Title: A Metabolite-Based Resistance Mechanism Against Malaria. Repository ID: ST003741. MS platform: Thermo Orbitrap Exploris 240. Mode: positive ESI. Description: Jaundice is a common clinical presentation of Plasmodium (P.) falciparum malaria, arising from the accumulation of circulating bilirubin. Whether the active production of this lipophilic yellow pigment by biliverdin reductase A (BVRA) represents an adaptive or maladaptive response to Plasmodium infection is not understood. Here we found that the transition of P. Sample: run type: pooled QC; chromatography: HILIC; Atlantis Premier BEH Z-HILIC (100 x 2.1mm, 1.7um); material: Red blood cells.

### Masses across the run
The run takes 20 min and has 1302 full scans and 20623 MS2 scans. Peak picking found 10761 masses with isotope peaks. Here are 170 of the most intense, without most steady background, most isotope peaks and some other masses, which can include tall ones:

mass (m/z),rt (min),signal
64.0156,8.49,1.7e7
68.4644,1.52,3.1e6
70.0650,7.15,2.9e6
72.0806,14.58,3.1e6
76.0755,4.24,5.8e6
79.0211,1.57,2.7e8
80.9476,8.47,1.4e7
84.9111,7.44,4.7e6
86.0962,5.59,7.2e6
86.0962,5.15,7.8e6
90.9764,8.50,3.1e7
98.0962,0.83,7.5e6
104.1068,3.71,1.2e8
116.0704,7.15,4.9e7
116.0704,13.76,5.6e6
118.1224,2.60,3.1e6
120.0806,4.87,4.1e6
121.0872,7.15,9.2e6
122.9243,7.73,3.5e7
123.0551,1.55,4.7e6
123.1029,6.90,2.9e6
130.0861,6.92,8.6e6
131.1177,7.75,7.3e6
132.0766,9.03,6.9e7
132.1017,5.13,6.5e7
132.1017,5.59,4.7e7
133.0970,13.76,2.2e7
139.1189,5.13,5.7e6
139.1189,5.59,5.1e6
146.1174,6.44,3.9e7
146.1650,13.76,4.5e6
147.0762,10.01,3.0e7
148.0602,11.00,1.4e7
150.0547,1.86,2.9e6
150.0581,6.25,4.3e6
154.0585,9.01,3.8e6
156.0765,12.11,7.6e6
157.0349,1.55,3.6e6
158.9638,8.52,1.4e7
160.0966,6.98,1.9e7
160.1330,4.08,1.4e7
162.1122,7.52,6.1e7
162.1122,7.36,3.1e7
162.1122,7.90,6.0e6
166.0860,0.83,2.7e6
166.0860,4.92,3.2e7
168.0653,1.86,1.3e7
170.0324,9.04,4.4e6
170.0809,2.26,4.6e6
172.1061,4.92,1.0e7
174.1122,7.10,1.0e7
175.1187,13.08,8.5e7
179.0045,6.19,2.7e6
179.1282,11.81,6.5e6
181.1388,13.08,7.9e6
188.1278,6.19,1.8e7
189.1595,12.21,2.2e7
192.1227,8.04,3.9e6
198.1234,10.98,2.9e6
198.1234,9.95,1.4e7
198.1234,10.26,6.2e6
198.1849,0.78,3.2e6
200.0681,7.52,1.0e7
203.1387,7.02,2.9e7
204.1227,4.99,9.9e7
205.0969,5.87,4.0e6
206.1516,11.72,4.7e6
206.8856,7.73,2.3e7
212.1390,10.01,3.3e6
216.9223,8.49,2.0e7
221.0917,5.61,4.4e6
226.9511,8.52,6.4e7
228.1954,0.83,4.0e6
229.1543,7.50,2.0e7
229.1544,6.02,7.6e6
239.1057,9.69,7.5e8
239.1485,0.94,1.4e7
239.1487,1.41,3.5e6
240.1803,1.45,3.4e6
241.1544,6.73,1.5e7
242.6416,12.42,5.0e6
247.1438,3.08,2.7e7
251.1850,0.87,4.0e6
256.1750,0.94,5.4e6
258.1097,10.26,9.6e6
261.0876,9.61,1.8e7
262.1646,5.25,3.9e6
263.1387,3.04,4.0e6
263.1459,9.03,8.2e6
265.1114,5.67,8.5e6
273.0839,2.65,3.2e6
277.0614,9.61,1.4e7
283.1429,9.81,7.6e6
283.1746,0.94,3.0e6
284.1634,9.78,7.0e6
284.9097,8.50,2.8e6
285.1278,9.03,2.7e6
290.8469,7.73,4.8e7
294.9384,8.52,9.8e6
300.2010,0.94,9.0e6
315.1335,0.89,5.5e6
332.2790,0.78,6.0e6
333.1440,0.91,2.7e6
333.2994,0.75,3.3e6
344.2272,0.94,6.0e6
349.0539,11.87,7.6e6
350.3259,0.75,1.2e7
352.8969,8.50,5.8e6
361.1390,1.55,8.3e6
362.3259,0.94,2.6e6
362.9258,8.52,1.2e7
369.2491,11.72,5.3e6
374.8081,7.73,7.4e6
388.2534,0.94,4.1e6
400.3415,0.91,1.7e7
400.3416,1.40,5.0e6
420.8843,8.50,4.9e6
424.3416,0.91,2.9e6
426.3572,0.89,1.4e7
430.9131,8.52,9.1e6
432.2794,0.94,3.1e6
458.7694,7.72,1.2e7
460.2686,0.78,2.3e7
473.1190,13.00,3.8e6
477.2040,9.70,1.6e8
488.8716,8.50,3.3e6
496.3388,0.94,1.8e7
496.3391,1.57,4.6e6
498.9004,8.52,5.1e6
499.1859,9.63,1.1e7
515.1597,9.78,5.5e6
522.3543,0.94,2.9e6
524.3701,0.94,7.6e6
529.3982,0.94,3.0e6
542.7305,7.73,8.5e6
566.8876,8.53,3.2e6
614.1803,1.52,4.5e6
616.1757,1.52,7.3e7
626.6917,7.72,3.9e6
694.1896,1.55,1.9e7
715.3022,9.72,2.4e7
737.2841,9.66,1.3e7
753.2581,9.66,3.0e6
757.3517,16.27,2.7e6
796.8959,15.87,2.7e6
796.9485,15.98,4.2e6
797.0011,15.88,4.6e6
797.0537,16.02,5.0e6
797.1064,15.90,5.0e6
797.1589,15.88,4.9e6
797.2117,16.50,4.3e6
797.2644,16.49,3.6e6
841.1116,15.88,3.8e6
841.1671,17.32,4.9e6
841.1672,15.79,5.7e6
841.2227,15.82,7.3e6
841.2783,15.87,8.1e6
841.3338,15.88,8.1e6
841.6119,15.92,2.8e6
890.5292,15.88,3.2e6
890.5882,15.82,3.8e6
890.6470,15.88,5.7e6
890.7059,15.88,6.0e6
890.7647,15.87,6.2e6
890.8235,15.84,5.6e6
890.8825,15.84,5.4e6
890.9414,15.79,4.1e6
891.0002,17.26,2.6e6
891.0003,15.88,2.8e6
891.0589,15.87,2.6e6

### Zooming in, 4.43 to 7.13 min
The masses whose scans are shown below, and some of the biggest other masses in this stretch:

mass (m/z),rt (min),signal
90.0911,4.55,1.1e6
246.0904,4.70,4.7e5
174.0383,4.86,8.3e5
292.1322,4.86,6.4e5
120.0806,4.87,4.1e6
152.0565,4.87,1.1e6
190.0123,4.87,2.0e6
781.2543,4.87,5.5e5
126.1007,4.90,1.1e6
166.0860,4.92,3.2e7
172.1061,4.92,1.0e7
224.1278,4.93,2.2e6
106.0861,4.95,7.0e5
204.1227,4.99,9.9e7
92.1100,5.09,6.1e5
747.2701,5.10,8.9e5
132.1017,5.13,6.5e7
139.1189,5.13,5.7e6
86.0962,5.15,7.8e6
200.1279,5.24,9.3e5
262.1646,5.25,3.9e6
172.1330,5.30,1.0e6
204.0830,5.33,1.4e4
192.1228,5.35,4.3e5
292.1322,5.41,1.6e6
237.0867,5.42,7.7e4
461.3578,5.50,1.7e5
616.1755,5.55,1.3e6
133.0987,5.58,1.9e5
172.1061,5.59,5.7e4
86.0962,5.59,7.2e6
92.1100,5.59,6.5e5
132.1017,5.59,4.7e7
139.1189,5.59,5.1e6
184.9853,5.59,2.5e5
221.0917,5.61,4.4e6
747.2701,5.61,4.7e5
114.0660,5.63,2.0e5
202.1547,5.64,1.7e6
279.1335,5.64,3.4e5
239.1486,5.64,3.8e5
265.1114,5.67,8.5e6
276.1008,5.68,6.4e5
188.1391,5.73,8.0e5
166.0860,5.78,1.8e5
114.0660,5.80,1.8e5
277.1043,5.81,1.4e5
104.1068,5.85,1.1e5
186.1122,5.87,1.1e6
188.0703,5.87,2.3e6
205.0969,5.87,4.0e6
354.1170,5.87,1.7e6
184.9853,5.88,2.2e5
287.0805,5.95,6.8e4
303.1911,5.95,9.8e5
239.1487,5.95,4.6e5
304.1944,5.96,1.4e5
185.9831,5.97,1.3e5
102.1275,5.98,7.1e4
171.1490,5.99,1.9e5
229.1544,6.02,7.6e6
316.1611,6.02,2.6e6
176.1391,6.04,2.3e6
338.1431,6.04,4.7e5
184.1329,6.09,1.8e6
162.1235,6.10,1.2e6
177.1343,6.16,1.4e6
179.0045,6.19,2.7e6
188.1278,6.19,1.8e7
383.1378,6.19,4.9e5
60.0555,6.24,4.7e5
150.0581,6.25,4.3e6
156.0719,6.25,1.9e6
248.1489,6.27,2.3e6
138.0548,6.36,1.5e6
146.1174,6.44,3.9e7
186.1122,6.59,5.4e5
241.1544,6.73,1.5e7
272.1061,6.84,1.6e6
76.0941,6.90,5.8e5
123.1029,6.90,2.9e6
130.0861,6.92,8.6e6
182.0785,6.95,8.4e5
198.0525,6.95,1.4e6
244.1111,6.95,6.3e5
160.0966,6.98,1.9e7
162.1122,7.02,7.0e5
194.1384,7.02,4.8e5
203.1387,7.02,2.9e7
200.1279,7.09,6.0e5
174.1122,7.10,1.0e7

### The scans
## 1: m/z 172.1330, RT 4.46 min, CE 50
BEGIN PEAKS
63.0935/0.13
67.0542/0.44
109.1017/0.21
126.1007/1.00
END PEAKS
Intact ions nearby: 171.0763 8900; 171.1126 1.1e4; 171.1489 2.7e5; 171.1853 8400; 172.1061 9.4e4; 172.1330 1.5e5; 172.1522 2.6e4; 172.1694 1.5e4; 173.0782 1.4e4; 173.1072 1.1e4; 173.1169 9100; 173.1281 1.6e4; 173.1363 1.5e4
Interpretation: Composition C9H18NO2+; not identified further. Much of the strong signal is not assigned to this ion. The spectrum may be mixed.

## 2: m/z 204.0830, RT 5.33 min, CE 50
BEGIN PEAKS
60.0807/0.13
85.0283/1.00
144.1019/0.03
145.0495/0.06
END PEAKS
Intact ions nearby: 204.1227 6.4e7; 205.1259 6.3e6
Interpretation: Low-mass fragments fit 60.0807 C3H10N+. The spectrum may be mixed.

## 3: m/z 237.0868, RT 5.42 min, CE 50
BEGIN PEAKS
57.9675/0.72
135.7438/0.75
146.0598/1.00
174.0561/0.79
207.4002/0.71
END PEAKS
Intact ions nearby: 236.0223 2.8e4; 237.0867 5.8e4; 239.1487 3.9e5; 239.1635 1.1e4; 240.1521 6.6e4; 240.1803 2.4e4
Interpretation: Tentative composition C11H13N2O4+. Much of the strong signal is not assigned to this ion.

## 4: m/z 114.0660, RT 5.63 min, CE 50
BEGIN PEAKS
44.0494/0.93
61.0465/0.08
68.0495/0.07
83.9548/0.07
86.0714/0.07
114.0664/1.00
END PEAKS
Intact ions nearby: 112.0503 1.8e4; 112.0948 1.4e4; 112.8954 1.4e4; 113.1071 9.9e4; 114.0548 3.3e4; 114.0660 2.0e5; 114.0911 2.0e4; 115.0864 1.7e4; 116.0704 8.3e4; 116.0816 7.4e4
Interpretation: [M+H]+ of C4H7N3O, probably Creatinine, CN1CC(=O)NC1=N.
Assigned peaks: 44.0494: C2H6N+ loss of C2H2N2O | 86.0714: C3H8N3+ loss of CO | 114.0664: C4H8N3O+ precursor
Candidates for C4H7N3O [M+H]+, with the chance of each: Creatinine, CN1CC(=O)NC1=N: 0.85 | something else: 0.15

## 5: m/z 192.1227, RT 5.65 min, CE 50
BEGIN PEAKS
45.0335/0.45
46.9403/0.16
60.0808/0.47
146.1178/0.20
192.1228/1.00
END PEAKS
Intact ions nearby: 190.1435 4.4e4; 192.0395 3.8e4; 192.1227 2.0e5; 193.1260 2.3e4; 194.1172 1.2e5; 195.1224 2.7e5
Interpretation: C8H18NO4+; most likely C8H17NO4 as [M+H]+. No structure assigned.
Assigned peaks: 45.0335: C2H5O+ | 60.0808: C3H10N+ | 146.1178: C7H16NO2+ loss of CH2O2 | 192.1228: C8H18NO4+ precursor

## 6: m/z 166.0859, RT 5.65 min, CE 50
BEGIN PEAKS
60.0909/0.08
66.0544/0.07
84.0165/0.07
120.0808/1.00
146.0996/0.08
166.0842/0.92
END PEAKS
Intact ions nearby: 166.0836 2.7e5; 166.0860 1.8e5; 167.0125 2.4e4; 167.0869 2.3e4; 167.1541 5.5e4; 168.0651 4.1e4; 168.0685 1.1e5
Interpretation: Mass differences fit CH2O2 to 120.0808. Low-mass fragments fit 120.0808 C8H10N+.

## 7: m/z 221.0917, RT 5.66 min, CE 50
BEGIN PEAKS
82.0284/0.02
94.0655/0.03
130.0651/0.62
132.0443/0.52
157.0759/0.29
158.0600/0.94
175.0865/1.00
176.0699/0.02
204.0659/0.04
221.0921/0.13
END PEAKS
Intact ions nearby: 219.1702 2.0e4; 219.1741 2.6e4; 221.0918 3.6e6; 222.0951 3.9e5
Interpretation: Tentatively Oxindolylalanine, NC(CC1C(=O)Nc2ccccc21)C(=O)O (C11H12N2O3, [M+H]+). Class: Indoles and derivatives.
Assigned peaks: 130.0651: C9H8N+ loss of C2H5NO3 | 132.0443: C8H6NO+ loss of C3H7NO2 | 157.0759: C10H9N2+ loss of CH2O2 + H2O | 158.0600: C10H8NO+ loss of CH5NO2 | 175.0865: C10H11N2O+ loss of CH2O2 | 204.0659: C11H10NO3+ loss of NH3 | 221.0921: C11H13N2O3+ precursor
Candidates for C11H12N2O3 [M+H]+, with the chance of each: Oxindolylalanine, NC(CC1C(=O)Nc2ccccc21)C(=O)O: 0.64 | O=C(O)C1CC2c3ccccc3NOC2N1: 0.04 | 2-(3-amino-2-oxo-3,4-dihydro-1H-quinolin-4-yl)acetic acid, NC1C(=O)Nc2ccccc2C1CC(=O)O: 0.04 | O=C(O)C1CC2(O)c3ccccc3NC2N1: 0.03 | something else: 0.25

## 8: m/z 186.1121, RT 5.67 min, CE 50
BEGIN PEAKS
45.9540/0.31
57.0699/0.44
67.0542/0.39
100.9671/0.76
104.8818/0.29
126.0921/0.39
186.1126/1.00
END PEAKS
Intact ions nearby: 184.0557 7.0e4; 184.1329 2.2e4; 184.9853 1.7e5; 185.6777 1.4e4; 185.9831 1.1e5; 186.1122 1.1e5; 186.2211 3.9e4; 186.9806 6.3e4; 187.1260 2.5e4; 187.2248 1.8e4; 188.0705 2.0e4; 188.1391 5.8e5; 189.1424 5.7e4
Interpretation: Tentative composition C9H16NO3+. The spectrum may be mixed.

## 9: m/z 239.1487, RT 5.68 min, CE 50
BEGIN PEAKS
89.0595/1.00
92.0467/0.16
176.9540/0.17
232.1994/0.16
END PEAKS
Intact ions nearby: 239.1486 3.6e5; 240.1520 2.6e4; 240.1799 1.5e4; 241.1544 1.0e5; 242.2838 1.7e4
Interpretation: Tentatively pentaethylene glycol, OCCOCCOCCOCCOCCO (C10H22O6, [M+H]+).
Assigned peaks: 89.0595: C4H9O2+
Candidates for C10H22O6 [M+H]+, with the chance of each: pentaethylene glycol, OCCOCCOCCOCCOCCO: 0.52 | something else: 0.48

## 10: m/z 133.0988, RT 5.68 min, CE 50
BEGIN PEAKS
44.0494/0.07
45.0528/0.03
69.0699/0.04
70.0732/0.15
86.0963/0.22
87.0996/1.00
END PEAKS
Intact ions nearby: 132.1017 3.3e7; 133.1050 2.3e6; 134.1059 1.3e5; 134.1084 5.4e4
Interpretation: Low-mass fragments fit 86.0963 C5H12N+, 44.0494 C2H6N+. The spectrum may be mixed.

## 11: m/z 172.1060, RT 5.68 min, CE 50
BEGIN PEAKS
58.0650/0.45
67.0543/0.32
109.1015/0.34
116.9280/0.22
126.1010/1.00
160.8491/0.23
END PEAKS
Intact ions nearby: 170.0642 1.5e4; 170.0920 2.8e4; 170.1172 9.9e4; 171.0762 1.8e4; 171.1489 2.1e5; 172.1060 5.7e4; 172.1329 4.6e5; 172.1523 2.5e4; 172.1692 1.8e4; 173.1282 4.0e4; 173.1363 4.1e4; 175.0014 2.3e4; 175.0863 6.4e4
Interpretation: Mass differences fit CH2O2 to 126.1010. Low-mass fragments fit 58.0650 C3H8N+. The spectrum may be mixed.

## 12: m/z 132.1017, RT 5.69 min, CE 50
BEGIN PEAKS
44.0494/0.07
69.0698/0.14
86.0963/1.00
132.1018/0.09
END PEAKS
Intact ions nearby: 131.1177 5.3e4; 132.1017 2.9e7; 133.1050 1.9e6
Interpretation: Likely Leucine, CC(C)CC(N)C(=O)O or a close isomer (C6H13NO2, [M+H]+). Class: Carboxylic acids and derivatives.
Assigned peaks: 44.0494: C2H6N+ loss of C4H8O2 | 69.0698: C5H9+ loss of CH5NO2 | 86.0963: C5H12N+ loss of CH2O2 | 132.1018: C6H14NO2+ precursor

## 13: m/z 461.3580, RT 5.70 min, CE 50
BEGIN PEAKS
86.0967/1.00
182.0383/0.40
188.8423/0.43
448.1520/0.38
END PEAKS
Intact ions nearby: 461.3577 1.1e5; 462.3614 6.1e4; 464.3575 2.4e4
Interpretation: Composition C24H49N2O6+; not identified further. This scan alone may not settle the call. Much of the strong signal is not assigned to this ion.

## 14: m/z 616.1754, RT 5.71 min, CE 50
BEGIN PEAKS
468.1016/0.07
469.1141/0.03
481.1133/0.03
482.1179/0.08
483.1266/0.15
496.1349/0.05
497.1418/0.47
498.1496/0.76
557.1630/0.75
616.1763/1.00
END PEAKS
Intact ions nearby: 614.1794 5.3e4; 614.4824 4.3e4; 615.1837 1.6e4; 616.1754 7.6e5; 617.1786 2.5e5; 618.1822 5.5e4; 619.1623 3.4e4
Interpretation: Ranked ion formulas (unconfirmed): C35H29F3NO4S+, score 0.24.

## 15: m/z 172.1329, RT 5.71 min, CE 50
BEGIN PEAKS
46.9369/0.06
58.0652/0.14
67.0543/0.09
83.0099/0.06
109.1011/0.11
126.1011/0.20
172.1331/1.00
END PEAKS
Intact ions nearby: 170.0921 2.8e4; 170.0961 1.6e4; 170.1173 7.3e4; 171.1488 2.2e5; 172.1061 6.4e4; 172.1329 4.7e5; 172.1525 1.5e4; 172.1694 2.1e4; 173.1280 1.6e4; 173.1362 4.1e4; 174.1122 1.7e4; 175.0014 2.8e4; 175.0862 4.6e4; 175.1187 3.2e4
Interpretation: Composition C9H18NO2+; not identified further.
Assigned peaks: 58.0652: C3H8N+ | 67.0543: C5H7+ | 109.1011: C8H13+ loss of CH5NO2 | 172.1331: C9H18NO2+ precursor

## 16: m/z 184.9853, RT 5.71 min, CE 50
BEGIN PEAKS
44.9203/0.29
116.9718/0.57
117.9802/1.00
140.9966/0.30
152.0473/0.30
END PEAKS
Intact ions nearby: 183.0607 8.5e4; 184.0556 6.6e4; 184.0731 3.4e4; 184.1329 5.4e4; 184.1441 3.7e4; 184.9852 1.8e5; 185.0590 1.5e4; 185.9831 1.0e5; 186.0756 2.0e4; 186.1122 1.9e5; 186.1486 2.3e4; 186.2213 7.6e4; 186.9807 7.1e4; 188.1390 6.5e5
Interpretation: Reads as inorganic or metal-containing ion.

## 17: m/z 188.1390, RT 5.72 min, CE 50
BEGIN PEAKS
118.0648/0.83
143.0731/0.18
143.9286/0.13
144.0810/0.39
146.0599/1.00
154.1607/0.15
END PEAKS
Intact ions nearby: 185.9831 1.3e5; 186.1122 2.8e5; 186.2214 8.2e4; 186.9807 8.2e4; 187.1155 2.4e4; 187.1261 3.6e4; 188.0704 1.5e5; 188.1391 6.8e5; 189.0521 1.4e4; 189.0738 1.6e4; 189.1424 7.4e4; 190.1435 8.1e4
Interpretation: Unassigned.

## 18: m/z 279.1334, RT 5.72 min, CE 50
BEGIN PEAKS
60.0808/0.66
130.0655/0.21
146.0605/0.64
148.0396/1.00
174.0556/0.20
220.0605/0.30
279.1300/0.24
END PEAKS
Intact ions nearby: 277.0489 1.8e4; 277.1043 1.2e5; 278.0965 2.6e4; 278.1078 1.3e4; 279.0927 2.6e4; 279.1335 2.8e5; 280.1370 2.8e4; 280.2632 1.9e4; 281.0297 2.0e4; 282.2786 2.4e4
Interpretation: Tentative composition C14H19N2O4+.
Assigned peaks: 60.0808: C3H10N+ | 130.0655: C9H8N+ | 146.0605: C9H8NO+ | 148.0396: C8H6NO2+ | 174.0556: C10H8NO2+ | 220.0605: C11H10NO4+ loss of C3H9N

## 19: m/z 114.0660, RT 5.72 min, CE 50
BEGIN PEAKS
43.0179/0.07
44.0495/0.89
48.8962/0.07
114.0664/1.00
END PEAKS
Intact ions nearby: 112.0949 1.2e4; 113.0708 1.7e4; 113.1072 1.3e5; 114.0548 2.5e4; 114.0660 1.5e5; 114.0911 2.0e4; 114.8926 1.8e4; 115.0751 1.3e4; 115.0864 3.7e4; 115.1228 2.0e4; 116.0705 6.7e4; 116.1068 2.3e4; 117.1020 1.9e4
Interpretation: C4H8N3O+; most likely C4H7N3O as [M+H]+. No structure assigned.
Assigned peaks: 43.0179: C2H3O+ loss of C2H5N3 | 44.0495: C2H6N+ loss of C2H2N2O | 114.0664: C4H8N3O+ precursor
Candidates for C4H7N3O [M+H]+, with the chance of each: Creatinine, CN1CC(=O)NC1=N: 0.37 | something else: 0.63

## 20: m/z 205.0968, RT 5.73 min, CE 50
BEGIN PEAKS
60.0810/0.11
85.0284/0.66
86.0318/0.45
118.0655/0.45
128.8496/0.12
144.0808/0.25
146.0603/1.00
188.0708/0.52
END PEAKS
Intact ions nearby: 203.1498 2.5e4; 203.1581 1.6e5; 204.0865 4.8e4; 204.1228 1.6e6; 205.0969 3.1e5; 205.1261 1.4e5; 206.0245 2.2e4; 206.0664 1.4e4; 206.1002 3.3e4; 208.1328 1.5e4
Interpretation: [M+H]+ of C11H12N2O2, probably Tryptophan, NC(Cc1c[nH]c2ccccc12)C(=O)O.
Assigned peaks: 85.0284: C4H5O2+ | 118.0655: C8H8N+ loss of C3H5NO2 | 144.0808: C10H10N+ loss of CH3NO2 | 146.0603: C9H8NO+ loss of C2H5NO | 188.0708: C11H10NO2+ loss of NH3
Candidates for C11H12N2O2 [M+H]+, with the chance of each: Tryptophan, NC(Cc1c[nH]c2ccccc12)C(=O)O: 0.88 | something else: 0.12

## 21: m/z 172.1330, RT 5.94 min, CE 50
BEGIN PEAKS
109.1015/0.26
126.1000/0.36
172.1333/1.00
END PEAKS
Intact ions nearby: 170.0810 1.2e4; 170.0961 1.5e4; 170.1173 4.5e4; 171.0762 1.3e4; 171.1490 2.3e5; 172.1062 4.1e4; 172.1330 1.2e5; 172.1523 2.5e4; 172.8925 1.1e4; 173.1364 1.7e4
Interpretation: Composition C9H18NO2+; not identified further. This scan alone may not settle the call.

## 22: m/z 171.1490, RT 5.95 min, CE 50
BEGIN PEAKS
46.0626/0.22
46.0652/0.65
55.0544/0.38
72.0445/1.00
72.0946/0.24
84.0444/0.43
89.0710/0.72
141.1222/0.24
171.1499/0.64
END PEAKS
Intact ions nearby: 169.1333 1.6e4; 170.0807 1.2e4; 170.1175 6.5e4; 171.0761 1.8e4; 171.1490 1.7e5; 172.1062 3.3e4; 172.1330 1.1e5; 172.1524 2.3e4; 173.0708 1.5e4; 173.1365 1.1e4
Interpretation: [M+H]+ of C9H18N2O, probably 3-Cyclohexyl-1,1-dimethylurea, CN(C)C(=O)NC1CCCCC1.
Assigned peaks: 46.0652: C2H8N+ | 55.0544: C4H7+ | 72.0445: C3H6NO+ loss of C6H13N | 84.0444: C4H6NO+ loss of C5H13N | 89.0710: C3H9N2O+ loss of C6H10 | 171.1499: C9H19N2O+ precursor
Candidates for C9H18N2O [M+H]+, with the chance of each: 3-Cyclohexyl-1,1-dimethylurea, CN(C)C(=O)NC1CCCCC1: 0.74 | N,N,4,4,6-pentamethyl-5,6-dihydro-1,3-oxazin-2-amine, CC1CC(C)(C)N=C(N(C)C)O1: 0.06 | something else: 0.20

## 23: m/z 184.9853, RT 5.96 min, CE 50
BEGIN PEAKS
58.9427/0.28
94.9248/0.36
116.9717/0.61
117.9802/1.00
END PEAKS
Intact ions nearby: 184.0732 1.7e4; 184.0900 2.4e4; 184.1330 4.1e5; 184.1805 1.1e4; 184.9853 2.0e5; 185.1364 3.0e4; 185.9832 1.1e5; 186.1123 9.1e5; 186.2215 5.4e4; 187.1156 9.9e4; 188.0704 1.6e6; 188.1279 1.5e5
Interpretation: Reads as inorganic or metal-containing ion.

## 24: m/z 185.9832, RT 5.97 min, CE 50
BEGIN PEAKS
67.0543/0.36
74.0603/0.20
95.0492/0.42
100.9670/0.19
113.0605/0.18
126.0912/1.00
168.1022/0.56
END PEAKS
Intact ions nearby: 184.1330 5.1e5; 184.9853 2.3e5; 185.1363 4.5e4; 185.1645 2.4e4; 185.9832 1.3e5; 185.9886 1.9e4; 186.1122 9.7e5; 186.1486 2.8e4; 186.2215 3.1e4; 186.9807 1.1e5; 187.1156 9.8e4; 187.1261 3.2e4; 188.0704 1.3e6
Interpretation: Reads as inorganic or metal-containing ion. This scan alone may not settle the call. The spectrum may be mixed.

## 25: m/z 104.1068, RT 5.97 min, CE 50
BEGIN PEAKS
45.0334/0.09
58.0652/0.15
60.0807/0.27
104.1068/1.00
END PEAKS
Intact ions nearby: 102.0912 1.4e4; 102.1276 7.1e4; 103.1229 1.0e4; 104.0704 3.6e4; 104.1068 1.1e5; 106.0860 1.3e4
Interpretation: Composition C5H14NO+; not identified further. Class: Organonitrogen compounds. This scan alone may not settle the call.
Assigned peaks: 45.0334: C2H5O+ loss of C3H9N | 58.0652: C3H8N+ loss of C2H6O | 60.0807: C3H10N+ loss of C2H4O | 104.1068: C5H14NO+ precursor

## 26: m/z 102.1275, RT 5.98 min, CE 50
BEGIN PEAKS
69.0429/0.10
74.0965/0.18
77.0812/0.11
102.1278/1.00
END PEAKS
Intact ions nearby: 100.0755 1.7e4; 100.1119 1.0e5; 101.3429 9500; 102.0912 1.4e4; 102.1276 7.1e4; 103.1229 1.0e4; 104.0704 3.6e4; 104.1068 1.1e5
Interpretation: C6H16N+; most likely C6H15N as [M+H]+. No structure assigned.

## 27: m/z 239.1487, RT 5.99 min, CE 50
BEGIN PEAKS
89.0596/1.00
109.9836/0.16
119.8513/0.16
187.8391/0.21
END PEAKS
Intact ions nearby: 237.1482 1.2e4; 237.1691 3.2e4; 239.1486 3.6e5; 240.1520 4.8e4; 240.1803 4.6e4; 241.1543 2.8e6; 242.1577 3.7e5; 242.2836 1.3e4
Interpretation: Tentatively pentaethylene glycol, OCCOCCOCCOCCOCCO (C10H22O6, [M+H]+).
Assigned peaks: 89.0596: C4H9O2+
Candidates for C10H22O6 [M+H]+, with the chance of each: pentaethylene glycol, OCCOCCOCCOCCOCCO: 0.52 | something else: 0.48

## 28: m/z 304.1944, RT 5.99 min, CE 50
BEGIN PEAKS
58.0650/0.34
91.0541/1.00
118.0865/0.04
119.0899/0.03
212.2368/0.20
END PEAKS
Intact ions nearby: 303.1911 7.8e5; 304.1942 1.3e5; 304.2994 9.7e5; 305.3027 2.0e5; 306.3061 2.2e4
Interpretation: Tentative composition C14H27N2O5+. The selected precursor is its M+1 isotope peak. The spectrum may be mixed.

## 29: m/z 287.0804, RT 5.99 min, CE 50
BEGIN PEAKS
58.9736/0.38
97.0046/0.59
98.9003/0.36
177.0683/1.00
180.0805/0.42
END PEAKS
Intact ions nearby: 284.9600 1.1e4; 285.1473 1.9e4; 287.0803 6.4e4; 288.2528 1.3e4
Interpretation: Tentatively CCC1(COP(C)(=O)OC)COP(C)(=O)OC1 (C9H20O6P2, [M+H]+). This scan alone may not settle the call.
Assigned peaks: 97.0046: CH6O3P+ | 177.0683: C7H14O3P+
Candidates for C9H20O6P2 [M+H]+, with the chance of each: CCC1(COP(C)(=O)OC)COP(C)(=O)OC1: 0.66 | something else: 0.34

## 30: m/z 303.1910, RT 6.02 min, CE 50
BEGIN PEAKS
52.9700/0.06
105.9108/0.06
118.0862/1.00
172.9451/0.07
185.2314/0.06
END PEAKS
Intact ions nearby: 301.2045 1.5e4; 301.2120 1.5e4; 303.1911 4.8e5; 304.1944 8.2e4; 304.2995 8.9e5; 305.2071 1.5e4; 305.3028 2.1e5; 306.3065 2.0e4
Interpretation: Tentative composition C14H27N2O5+.
Assigned peaks: 118.0862: C5H12NO2+

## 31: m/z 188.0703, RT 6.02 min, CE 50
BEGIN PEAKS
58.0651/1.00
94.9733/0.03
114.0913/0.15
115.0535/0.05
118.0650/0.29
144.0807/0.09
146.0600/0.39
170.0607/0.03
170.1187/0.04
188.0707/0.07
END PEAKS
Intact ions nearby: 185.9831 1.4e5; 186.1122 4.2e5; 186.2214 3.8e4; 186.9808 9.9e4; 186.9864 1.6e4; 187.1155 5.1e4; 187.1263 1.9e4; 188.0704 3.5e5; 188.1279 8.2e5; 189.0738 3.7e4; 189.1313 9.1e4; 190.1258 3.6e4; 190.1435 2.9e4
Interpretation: This mass peaks at the same time as that of scan 20, and the two masses fit one molecule, C11H12N2O2, as [M+H]+ there and [M+H-NH3]+ here. So this ion is probably C11H10NO2+.

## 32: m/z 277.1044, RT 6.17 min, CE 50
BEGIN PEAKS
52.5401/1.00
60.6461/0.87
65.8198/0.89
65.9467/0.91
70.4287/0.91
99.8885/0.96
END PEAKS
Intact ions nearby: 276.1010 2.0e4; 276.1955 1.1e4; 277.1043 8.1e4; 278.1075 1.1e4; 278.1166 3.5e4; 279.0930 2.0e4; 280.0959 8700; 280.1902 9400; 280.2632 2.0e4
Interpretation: Tentative composition C10H22KO6+. Another ion of the same compound would help confirm this. Much of the strong signal is not assigned to this ion.

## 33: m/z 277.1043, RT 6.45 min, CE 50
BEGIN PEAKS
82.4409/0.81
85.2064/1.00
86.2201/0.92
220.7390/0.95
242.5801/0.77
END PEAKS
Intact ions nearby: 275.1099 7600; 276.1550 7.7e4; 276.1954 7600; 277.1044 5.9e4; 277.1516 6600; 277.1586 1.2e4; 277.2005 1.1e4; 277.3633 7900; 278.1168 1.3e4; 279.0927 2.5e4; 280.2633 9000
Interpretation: Tentative composition C10H22KO6+. Another ion of the same compound would help confirm this. Much of the strong signal is not assigned to this ion.

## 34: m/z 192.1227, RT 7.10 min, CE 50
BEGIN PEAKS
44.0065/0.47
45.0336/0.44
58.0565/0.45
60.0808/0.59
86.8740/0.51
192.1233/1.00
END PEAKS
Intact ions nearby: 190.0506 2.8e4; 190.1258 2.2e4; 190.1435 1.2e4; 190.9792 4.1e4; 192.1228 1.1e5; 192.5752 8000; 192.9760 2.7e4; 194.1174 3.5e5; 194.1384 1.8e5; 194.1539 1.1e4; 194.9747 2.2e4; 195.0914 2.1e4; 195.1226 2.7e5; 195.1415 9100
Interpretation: Tentative composition C8H18NO4+.

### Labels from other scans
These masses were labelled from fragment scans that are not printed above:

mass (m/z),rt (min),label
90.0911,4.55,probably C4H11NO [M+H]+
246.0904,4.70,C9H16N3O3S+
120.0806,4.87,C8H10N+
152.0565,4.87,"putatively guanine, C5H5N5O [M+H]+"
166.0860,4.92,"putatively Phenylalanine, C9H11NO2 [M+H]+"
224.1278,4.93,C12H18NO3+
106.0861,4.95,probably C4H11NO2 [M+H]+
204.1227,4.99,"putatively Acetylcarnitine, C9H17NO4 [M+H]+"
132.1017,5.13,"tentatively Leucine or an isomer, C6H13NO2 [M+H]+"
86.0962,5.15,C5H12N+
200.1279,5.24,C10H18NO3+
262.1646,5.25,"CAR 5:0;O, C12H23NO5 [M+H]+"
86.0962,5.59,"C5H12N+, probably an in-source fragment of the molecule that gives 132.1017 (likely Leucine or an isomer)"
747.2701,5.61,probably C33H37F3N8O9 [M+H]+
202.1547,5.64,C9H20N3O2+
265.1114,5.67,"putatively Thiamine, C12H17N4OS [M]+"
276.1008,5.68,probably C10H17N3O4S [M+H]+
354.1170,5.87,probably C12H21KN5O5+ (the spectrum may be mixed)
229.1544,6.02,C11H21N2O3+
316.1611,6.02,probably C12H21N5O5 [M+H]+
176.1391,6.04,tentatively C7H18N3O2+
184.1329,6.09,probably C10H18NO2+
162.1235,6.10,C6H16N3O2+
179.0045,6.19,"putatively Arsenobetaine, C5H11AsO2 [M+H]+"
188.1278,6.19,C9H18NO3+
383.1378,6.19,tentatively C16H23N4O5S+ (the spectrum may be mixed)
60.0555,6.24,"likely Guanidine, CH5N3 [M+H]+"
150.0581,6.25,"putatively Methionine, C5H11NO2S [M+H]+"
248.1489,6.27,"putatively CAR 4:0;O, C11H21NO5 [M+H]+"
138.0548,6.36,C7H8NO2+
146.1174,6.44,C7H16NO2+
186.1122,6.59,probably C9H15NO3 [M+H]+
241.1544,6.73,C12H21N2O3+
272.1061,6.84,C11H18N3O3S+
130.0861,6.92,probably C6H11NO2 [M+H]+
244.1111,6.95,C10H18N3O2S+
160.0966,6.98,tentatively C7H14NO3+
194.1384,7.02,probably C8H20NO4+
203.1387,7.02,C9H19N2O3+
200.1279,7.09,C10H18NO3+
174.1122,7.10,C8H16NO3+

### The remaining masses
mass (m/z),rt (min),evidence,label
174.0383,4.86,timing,probably [M+Na]+ of the molecule that gives 152.0565 (putatively guanine)
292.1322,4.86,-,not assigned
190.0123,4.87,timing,probably [M+K]+ of the molecule that gives 152.0565 (putatively guanine)
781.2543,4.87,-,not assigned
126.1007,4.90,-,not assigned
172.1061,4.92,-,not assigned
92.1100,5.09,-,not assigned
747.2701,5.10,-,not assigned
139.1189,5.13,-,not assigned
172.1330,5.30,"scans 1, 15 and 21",probably C9H18NO2+ (the spectrum may be mixed)
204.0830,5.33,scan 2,not assigned
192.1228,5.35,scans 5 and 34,probably C8H17NO4 [M+H]+
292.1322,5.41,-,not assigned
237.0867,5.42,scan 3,tentatively C11H13N2O4+ (the spectrum may be mixed)
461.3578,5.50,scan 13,probably C24H49N2O6+ (the spectrum may be mixed)
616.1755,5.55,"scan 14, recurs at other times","not assigned (perhaps background, or a peak's tail)"
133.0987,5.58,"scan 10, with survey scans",probably an isotope peak of 132.1017
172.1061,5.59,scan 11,not assigned
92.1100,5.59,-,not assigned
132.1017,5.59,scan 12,"likely Leucine or an isomer, C6H13NO2 [M+H]+"
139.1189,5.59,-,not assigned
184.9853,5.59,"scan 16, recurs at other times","probably an inorganic or metal-containing ion (perhaps background, or a peak's tail)"
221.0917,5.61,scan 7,"tentatively Oxindolylalanine, C11H12N2O3 [M+H]+"
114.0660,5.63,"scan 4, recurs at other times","likely Creatinine, C4H7N3O [M+H]+ (perhaps background, or a peak's tail)"
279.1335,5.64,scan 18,tentatively C14H19N2O4+
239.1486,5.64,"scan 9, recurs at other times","tentatively pentaethylene glycol, C10H22O6 [M+H]+, usually a lab contaminant (perhaps background, or a peak's tail)"
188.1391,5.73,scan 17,not assigned
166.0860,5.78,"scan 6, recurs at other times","not assigned (perhaps background, or a peak's tail)"
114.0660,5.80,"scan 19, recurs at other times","probably C4H7N3O [M+H]+ (perhaps background, or a peak's tail)"
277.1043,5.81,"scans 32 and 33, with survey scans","probably an isotope peak of 276.1008, and not the ion that its scan alone suggests"
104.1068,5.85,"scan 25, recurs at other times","probably C5H14NO+ (perhaps background, or a peak's tail)"
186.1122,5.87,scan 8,tentatively C9H16NO3+ (the spectrum may be mixed)
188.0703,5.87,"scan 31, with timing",probably [M+H-NH3]+ of the molecule that gives 205.0969 (likely Tryptophan)
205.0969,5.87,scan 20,"likely Tryptophan, C11H12N2O2 [M+H]+"
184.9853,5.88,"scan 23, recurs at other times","probably an inorganic or metal-containing ion (perhaps background, or a peak's tail)"
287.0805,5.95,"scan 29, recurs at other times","tentatively CCC1(COP(C)(=O)OC)COP(C)(=O)OC1, C9H20O6P2 [M+H]+, usually a lab contaminant (perhaps background, or a peak's tail)"
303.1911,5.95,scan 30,tentatively C14H27N2O5+
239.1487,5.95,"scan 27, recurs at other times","tentatively pentaethylene glycol, C10H22O6 [M+H]+, usually a lab contaminant (perhaps background, or a peak's tail)"
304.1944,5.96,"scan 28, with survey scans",probably an isotope peak of 303.1911
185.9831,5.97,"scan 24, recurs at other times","probably an inorganic or metal-containing ion (perhaps background, or a peak's tail)"
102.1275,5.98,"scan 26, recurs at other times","probably C6H15N [M+H]+ (perhaps background, or a peak's tail)"
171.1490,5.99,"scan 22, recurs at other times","likely 3-Cyclohexyl-1,1-dimethylurea, C9H18N2O [M+H]+ (perhaps background, or a peak's tail)"
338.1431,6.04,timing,probably [M+Na]+ of the molecule that gives 316.1611 (C12H21N5O5)
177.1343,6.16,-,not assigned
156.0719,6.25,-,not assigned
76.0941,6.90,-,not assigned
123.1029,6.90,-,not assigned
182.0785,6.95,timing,probably [M+Na]+ of the molecule that gives 160.0966 (tentatively C7H13NO3)
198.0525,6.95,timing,probably [M+K]+ of the molecule that gives 160.0966 (tentatively C7H13NO3)
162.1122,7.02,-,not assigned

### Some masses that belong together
- At 4.87 min, 3 masses probably come from one molecule, putatively guanine (C5H5N5O): 152.0565 [M+H]+, 174.0383 [M+Na]+ and 190.0123 [M+K]+.
- At 5.59 min, 2 masses probably come from one molecule, likely Leucine or an isomer (C6H13NO2): 132.1017 [M+H]+ and 86.0962 fragment.
- At 5.87 min, 2 masses probably come from one molecule, likely Tryptophan (C11H12N2O2): 205.0969 [M+H]+ and 188.0703 [M+H-NH3]+.
- At 6.02 min, 2 masses probably come from one molecule, C12H21N5O5: 316.1611 [M+H]+ and 338.1431 [M+Na]+.
- At 6.98 min, 3 masses probably come from one molecule, C7H13NO3: 160.0966 [M+H]+, 182.0785 [M+Na]+ and 198.0525 [M+K]+.